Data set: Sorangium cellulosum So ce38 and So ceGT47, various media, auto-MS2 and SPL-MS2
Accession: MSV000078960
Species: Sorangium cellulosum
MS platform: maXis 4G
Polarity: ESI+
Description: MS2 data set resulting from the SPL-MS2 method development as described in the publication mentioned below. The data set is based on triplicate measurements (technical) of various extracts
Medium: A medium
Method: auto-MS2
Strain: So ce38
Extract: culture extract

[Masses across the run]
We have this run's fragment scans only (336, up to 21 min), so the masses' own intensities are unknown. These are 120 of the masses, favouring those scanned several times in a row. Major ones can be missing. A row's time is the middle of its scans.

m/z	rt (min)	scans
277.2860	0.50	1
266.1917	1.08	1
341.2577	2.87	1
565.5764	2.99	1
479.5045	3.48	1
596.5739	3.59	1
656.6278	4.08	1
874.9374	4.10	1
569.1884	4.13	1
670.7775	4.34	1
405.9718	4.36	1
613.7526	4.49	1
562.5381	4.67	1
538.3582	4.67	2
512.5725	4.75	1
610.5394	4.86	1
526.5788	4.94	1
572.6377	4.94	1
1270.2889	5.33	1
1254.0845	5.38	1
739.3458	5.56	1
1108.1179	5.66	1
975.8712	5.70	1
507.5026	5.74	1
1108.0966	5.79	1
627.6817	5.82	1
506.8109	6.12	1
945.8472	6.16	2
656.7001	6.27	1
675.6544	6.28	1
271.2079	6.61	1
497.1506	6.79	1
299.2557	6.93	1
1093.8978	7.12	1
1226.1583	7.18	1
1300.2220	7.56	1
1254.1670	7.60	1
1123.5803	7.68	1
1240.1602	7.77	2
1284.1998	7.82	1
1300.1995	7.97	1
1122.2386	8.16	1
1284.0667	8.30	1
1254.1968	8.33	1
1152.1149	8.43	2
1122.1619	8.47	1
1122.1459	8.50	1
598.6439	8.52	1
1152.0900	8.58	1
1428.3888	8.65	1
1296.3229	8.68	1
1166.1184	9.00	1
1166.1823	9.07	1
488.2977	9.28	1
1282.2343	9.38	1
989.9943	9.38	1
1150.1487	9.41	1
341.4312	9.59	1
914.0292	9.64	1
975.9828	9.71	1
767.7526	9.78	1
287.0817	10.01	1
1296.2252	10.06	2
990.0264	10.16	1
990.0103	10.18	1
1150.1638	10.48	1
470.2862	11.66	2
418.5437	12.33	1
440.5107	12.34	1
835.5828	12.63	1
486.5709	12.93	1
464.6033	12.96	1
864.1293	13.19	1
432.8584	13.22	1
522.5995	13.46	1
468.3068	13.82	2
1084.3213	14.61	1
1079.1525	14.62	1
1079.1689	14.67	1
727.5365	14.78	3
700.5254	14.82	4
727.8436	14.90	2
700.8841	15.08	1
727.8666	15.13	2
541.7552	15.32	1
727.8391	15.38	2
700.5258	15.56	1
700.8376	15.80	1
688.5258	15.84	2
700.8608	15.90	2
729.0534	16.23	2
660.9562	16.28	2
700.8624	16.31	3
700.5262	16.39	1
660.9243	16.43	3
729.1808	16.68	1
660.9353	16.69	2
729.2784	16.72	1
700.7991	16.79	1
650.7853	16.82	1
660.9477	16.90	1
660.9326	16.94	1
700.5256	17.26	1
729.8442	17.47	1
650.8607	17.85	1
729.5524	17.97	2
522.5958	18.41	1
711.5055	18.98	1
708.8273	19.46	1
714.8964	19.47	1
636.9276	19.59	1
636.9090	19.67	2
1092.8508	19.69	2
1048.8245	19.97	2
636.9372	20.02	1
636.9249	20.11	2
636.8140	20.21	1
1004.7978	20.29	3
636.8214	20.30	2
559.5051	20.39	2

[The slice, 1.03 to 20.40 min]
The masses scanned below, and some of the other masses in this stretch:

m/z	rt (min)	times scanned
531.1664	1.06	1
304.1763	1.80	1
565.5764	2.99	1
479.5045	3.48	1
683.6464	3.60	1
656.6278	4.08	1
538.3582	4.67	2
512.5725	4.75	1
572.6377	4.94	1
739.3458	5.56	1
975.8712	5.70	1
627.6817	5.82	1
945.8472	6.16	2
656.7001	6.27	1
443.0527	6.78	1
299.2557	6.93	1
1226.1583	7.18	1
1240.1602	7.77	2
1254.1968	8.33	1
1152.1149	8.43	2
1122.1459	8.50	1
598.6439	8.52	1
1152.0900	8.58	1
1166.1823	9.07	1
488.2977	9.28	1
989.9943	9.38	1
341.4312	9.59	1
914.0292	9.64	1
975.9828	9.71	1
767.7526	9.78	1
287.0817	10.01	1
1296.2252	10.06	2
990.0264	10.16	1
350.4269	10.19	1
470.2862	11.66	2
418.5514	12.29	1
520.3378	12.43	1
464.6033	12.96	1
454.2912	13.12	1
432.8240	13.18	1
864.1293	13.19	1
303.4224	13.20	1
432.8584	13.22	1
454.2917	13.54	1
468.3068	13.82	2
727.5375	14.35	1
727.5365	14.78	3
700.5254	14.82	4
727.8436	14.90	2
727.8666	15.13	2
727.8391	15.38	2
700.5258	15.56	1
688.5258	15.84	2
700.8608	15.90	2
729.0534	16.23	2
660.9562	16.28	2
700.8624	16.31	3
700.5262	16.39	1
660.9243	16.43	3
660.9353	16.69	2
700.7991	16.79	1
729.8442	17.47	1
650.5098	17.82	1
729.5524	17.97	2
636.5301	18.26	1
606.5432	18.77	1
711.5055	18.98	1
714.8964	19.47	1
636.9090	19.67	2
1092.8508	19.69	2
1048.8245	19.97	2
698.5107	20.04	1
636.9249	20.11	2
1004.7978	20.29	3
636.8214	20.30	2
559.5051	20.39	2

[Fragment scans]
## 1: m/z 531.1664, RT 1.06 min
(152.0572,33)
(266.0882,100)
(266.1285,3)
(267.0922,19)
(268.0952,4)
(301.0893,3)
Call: Best ion formula, uncertain: C28H27N4O5S+.

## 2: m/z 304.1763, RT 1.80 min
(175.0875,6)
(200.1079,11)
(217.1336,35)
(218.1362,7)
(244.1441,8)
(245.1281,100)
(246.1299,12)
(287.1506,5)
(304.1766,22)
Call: [M+H]+ of C15H21N5O2; a weak lead is N=C(N)NCCCC1NC(=O)C(Cc2ccccc2)NC1=O or something close to it. Likely class: Carboxylic acids and derivatives.

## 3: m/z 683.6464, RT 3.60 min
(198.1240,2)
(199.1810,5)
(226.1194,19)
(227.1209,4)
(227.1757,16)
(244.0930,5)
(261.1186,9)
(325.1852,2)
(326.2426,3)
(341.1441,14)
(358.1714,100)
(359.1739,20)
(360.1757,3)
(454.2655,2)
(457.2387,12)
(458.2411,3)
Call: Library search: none. Formula candidates: C45H83N2O2+ 0.09.

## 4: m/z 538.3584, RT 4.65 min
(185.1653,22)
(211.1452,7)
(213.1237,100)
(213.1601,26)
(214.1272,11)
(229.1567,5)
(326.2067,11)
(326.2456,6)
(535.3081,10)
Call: Likely formula C27H47N5O6 ([M+H]+, ion C27H48N5O6+).

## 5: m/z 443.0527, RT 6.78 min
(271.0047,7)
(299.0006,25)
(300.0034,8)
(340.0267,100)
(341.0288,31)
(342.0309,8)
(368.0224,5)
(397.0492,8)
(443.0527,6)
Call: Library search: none. Formula candidates: C20H15N2O8S+ 0.29.

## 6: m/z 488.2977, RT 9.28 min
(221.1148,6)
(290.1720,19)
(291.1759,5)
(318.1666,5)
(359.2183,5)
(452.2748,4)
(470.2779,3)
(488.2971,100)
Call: Likely formula C26H43NO6 ([M+Na]+, ion C26H43NNaO6+).
Possible structures for C26H43NO6 [M+Na]+ (probability): CCC=C(OC)C(=O)NC(C)C=C(C)C=C(C)C(O)C(O)CC(C)C1OC(=O)C(C)CC1C (in silico) 0.07; CCC(C=CC(N)=O)=CCCC(C)(O)CC(C)C1CC(=O)C(C)C2(CC(O)C(C)C(C)O2)O1 (in silico) 0.03; other 0.90

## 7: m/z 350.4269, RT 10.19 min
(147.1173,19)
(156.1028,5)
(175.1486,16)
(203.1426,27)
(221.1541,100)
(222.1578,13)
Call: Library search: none. No formula scored well. Fragments with one fitting formula: 147.1173 C11H15+.

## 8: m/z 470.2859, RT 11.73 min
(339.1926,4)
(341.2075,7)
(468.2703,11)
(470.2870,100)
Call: Best ion formula, uncertain: C21H45NO8P+. Another ion of the same compound would help confirm this.

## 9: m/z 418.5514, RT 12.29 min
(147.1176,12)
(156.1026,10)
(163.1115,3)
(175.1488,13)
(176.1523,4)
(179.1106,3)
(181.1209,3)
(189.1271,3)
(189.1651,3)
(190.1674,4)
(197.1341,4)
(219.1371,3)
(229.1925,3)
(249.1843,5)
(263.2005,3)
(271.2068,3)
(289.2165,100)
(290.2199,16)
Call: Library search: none. No formula scored well. Fragments with one fitting formula: 156.1026 C8H14NO2+, 147.1176 C11H15+.

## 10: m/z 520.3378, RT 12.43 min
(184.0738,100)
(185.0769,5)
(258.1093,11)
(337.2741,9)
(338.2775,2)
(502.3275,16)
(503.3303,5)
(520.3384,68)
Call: Likely formula C26H50NO7P ([M+H]+, ion C26H51NO7P+). Likely class: Glycerophospholipids.

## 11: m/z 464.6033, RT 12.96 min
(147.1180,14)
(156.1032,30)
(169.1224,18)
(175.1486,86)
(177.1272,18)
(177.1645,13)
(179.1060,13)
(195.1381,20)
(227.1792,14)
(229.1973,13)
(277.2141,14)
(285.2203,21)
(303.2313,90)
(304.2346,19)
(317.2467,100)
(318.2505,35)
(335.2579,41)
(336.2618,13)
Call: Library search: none. No formula scored well. Fragments with one fitting formula: 147.1180 C11H15+.

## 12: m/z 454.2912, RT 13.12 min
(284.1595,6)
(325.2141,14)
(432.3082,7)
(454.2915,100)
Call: [M+Na]+ of C26H41NO4, probably Pellasoren A, CCC=C(OC)C(=O)NC(C)C=C(C)C=C(C)C=CCC(C)C1OC(=O)C(C)CC1C. This scan alone may not settle the call.
Possible structures for C26H41NO4 [M+Na]+ (probability): Pellasoren A, CCC=C(OC)C(=O)NC(C)C=C(C)C=C(C)C=CCC(C)C1OC(=O)C(C)CC1C 0.75; other 0.25

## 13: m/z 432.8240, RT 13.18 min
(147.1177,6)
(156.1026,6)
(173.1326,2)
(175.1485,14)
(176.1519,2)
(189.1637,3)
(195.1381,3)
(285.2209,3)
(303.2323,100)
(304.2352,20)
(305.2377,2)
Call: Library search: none. No formula scored well. Fragments with one fitting formula: 156.1026 C8H14NO2+, 147.1177 C11H15+.

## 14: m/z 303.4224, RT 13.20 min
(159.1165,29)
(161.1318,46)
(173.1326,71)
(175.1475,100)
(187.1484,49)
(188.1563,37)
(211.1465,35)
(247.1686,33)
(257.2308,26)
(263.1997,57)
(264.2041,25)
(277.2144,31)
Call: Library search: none. No formula scored well.

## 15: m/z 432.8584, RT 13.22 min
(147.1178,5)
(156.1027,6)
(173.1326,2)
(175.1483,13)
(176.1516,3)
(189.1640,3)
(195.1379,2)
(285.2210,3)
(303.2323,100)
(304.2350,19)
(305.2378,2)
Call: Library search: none. No formula scored well. Fragments with one fitting formula: 156.1027 C8H14NO2+, 147.1178 C11H15+.

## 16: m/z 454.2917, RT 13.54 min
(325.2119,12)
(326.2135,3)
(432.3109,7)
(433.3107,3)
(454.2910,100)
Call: Likely Pellasoren A, CCC=C(OC)C(=O)NC(C)C=C(C)C=C(C)C=CCC(C)C1OC(=O)C(C)CC1C or a close isomer (C26H41NO4, [M+Na]+).
Possible structures for C26H41NO4 [M+Na]+ (probability): Pellasoren A, CCC=C(OC)C(=O)NC(C)C=C(C)C=C(C)C=CCC(C)C1OC(=O)C(C)CC1C 0.37; CC(=O)C1CCC2C3CCC4CC(O)C(N5CCOC(C)C5)CC4(C)C3C(=O)CC12C 0.11; CC(=O)C1C(C)CC2C3CCC4CC(O)C(N5CCOCC5)CC4(C)C3C(=O)CC21C 0.03; other 0.49

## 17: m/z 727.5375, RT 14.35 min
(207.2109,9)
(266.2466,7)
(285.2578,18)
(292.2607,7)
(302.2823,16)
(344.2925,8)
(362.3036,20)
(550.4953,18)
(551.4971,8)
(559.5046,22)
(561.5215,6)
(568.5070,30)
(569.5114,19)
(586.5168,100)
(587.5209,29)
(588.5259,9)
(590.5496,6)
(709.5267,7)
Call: Assigned ions: 586.5168 C38H68NO3+, 568.5070 C38H66NO2+, 362.3036 C23H40NO2+. Likely formula C40H75N2O7P ([M+H]+, ion C40H76N2O7P+). Likely class: Organic phosphoric acids and derivatives.

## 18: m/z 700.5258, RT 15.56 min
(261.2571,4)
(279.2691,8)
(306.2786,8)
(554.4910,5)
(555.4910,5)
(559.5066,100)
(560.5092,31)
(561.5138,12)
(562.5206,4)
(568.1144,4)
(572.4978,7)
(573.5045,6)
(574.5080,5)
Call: Assigned product ions: 559.5066 C37H67O3+, 279.2691 C19H35O+. Composition C39H75NO7P+; not identified further. Likely class: Glycerophospholipids.

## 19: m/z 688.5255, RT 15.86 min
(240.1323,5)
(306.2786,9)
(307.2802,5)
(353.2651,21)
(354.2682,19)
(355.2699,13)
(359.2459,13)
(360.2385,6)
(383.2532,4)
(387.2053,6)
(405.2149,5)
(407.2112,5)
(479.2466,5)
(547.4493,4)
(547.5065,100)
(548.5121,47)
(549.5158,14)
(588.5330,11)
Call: Fragment formulas: 588.5330 C38H70NO3+, 547.5065 C36H67O3+. Likely formula C38H74NO7P ([M+H]+, ion C38H75NO7P+).

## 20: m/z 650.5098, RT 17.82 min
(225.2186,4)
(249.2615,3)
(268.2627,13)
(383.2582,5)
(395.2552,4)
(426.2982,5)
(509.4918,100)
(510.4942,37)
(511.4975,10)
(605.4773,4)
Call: Likely formula C35H72NO7P ([M+H]+, ion C35H73NO7P+).

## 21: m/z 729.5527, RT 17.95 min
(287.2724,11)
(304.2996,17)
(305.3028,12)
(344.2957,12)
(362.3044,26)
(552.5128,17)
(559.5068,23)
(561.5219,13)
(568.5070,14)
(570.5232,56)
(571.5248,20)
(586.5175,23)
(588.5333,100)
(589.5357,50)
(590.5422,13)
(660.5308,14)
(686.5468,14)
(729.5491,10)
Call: Assigned ions: 588.5333 C38H70NO3+, 570.5232 C38H68NO2+, 362.3044 C23H40NO2+. Lipid PE-Cer 38:3;O3 (C40H77N2O7P, [M+H]+); chains and positions are not fixed.

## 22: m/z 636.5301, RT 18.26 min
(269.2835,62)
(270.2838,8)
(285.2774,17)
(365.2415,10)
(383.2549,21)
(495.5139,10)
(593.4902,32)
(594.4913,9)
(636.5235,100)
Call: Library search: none. Formula candidates: C37H70N3O5+ 0.09. Mass differences fit C2H8NO4P to 495.5139.

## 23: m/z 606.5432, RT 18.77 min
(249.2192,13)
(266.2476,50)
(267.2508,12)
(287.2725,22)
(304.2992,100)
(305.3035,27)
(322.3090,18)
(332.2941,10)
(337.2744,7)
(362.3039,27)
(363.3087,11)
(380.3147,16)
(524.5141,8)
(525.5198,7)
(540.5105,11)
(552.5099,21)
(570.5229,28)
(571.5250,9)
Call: Likely formula C38H71NO4 ([M+H]+, ion C38H72NO4+).

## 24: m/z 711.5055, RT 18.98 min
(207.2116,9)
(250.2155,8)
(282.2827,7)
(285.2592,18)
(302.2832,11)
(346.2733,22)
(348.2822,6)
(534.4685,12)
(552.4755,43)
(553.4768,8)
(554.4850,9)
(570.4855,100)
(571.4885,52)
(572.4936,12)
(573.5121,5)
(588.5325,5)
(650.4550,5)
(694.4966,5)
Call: A weak lead: PE-Cer 37:5;O3, C39H71N2O7P, [M+H]+.

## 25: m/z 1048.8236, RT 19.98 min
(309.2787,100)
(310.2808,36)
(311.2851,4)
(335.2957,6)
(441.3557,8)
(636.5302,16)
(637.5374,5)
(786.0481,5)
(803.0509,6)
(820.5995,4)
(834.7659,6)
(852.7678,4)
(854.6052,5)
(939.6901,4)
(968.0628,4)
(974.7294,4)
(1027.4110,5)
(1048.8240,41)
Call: Best ion formula, uncertain: C58H114NO14+.
Possible structures for C58H110O14 [M+NH4]+ (probability): CCCCCCCCC=CCCCCCCCC(=O)OCCOCCOCCOCCOCCOCCOCCOCCOCCOCCOCCOC(=O)CCCCCCCC=CCCCCCCCC (in silico) 0.20; other 0.80

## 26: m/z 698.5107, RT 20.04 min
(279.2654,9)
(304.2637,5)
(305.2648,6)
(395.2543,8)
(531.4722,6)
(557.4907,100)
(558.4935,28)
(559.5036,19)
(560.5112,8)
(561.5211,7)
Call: Assigned ions: 561.5211 C37H69O3+, 557.4907 C37H65O3+, 395.2543 C19H40O6P+. Composition C39H73NO7P+; not identified further.

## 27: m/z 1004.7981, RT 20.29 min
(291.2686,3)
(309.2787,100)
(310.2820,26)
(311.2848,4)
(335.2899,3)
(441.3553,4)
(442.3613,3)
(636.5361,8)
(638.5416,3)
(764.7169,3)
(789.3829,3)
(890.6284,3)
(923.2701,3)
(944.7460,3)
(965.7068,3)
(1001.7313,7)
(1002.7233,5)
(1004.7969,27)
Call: Assigned ions: 636.5361 C35H74NO8+, 441.3553 C26H49O5+, 309.2787 C20H37O2+. Likely formula C56H106O13 ([M+NH4]+, ion C56H110NO13+).
Possible structures for C56H106O13 [M+NH4]+ (probability): CCCCCCCCC=CCCCCCCCC(=O)OCCOCCOCCOCCOCCOCCOCCOCCOCCOCCOC(=O)CCCCCCCC=CCCCCCCCC (in silico) 0.14; other 0.86

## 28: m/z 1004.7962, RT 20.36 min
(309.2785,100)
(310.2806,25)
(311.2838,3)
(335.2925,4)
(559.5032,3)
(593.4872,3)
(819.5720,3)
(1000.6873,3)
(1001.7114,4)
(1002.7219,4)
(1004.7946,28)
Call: Likely formula C56H106O13 ([M+NH4]+, ion C56H110NO13+).
Possible structures for C56H106O13 [M+NH4]+ (probability): CCCCCCCCC=CCCCCCCCC(=O)OCCOCCOCCOCCOCCOCCOCCOCCOCCOCCOC(=O)CCCCCCCC=CCCCCCCCC (in silico) 0.14; other 0.86

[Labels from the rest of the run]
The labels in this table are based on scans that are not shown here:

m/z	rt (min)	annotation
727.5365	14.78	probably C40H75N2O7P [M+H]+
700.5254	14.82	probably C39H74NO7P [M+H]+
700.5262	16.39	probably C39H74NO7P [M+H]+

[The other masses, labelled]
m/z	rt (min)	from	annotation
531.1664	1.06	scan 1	tentatively C28H27N4O5S+
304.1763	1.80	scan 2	tentatively N=C(N)NCCCC1NC(=O)C(Cc2ccccc2)NC1=O or an isomer, C15H21N5O2 [M+H]+
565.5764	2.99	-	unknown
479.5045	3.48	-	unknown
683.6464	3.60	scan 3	unknown
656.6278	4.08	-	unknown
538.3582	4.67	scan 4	probably C27H47N5O6 [M+H]+
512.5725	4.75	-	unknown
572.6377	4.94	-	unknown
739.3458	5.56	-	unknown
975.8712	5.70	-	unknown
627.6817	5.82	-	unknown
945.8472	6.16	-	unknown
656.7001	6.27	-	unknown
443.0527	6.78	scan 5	unknown
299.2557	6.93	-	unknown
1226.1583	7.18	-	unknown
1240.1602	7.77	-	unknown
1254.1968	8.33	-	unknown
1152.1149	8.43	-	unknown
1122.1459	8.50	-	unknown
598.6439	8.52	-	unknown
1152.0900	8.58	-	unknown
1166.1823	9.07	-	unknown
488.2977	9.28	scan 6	probably C26H43NO6 [M+Na]+
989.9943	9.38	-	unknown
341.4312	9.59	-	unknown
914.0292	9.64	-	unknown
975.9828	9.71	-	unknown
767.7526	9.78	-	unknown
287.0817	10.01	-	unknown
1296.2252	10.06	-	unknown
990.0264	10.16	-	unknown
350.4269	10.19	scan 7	unknown
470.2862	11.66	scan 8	tentatively C21H45NO8P+
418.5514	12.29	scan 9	unknown
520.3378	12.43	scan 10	probably C26H50NO7P [M+H]+
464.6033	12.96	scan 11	unknown
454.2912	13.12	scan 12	likely Pellasoren A, C26H41NO4 [M+Na]+
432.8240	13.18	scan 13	unknown
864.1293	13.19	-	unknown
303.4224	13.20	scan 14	unknown
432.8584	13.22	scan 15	unknown
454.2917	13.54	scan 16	likely Pellasoren A or an isomer, C26H41NO4 [M+Na]+
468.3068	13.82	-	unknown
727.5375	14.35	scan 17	probably C40H75N2O7P [M+H]+
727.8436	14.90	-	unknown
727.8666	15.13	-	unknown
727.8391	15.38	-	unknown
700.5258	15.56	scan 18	C39H75NO7P+
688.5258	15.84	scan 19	probably C38H74NO7P [M+H]+
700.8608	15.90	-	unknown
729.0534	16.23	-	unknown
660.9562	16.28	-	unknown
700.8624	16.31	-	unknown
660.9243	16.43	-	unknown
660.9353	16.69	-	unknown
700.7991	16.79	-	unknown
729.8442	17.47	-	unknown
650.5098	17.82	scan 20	probably C35H72NO7P [M+H]+
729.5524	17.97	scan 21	PE-Cer 38:3;O3, C40H77N2O7P [M+H]+
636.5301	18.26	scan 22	unknown
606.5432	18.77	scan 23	probably C38H71NO4 [M+H]+
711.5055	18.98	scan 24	tentatively PE-Cer 37:5;O3, C39H71N2O7P [M+H]+
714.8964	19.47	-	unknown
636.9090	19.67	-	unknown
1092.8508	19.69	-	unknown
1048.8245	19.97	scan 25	tentatively C58H114NO14+
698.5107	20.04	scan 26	C39H73NO7P+
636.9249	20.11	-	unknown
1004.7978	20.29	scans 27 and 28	probably C56H106O13 [M+NH4]+
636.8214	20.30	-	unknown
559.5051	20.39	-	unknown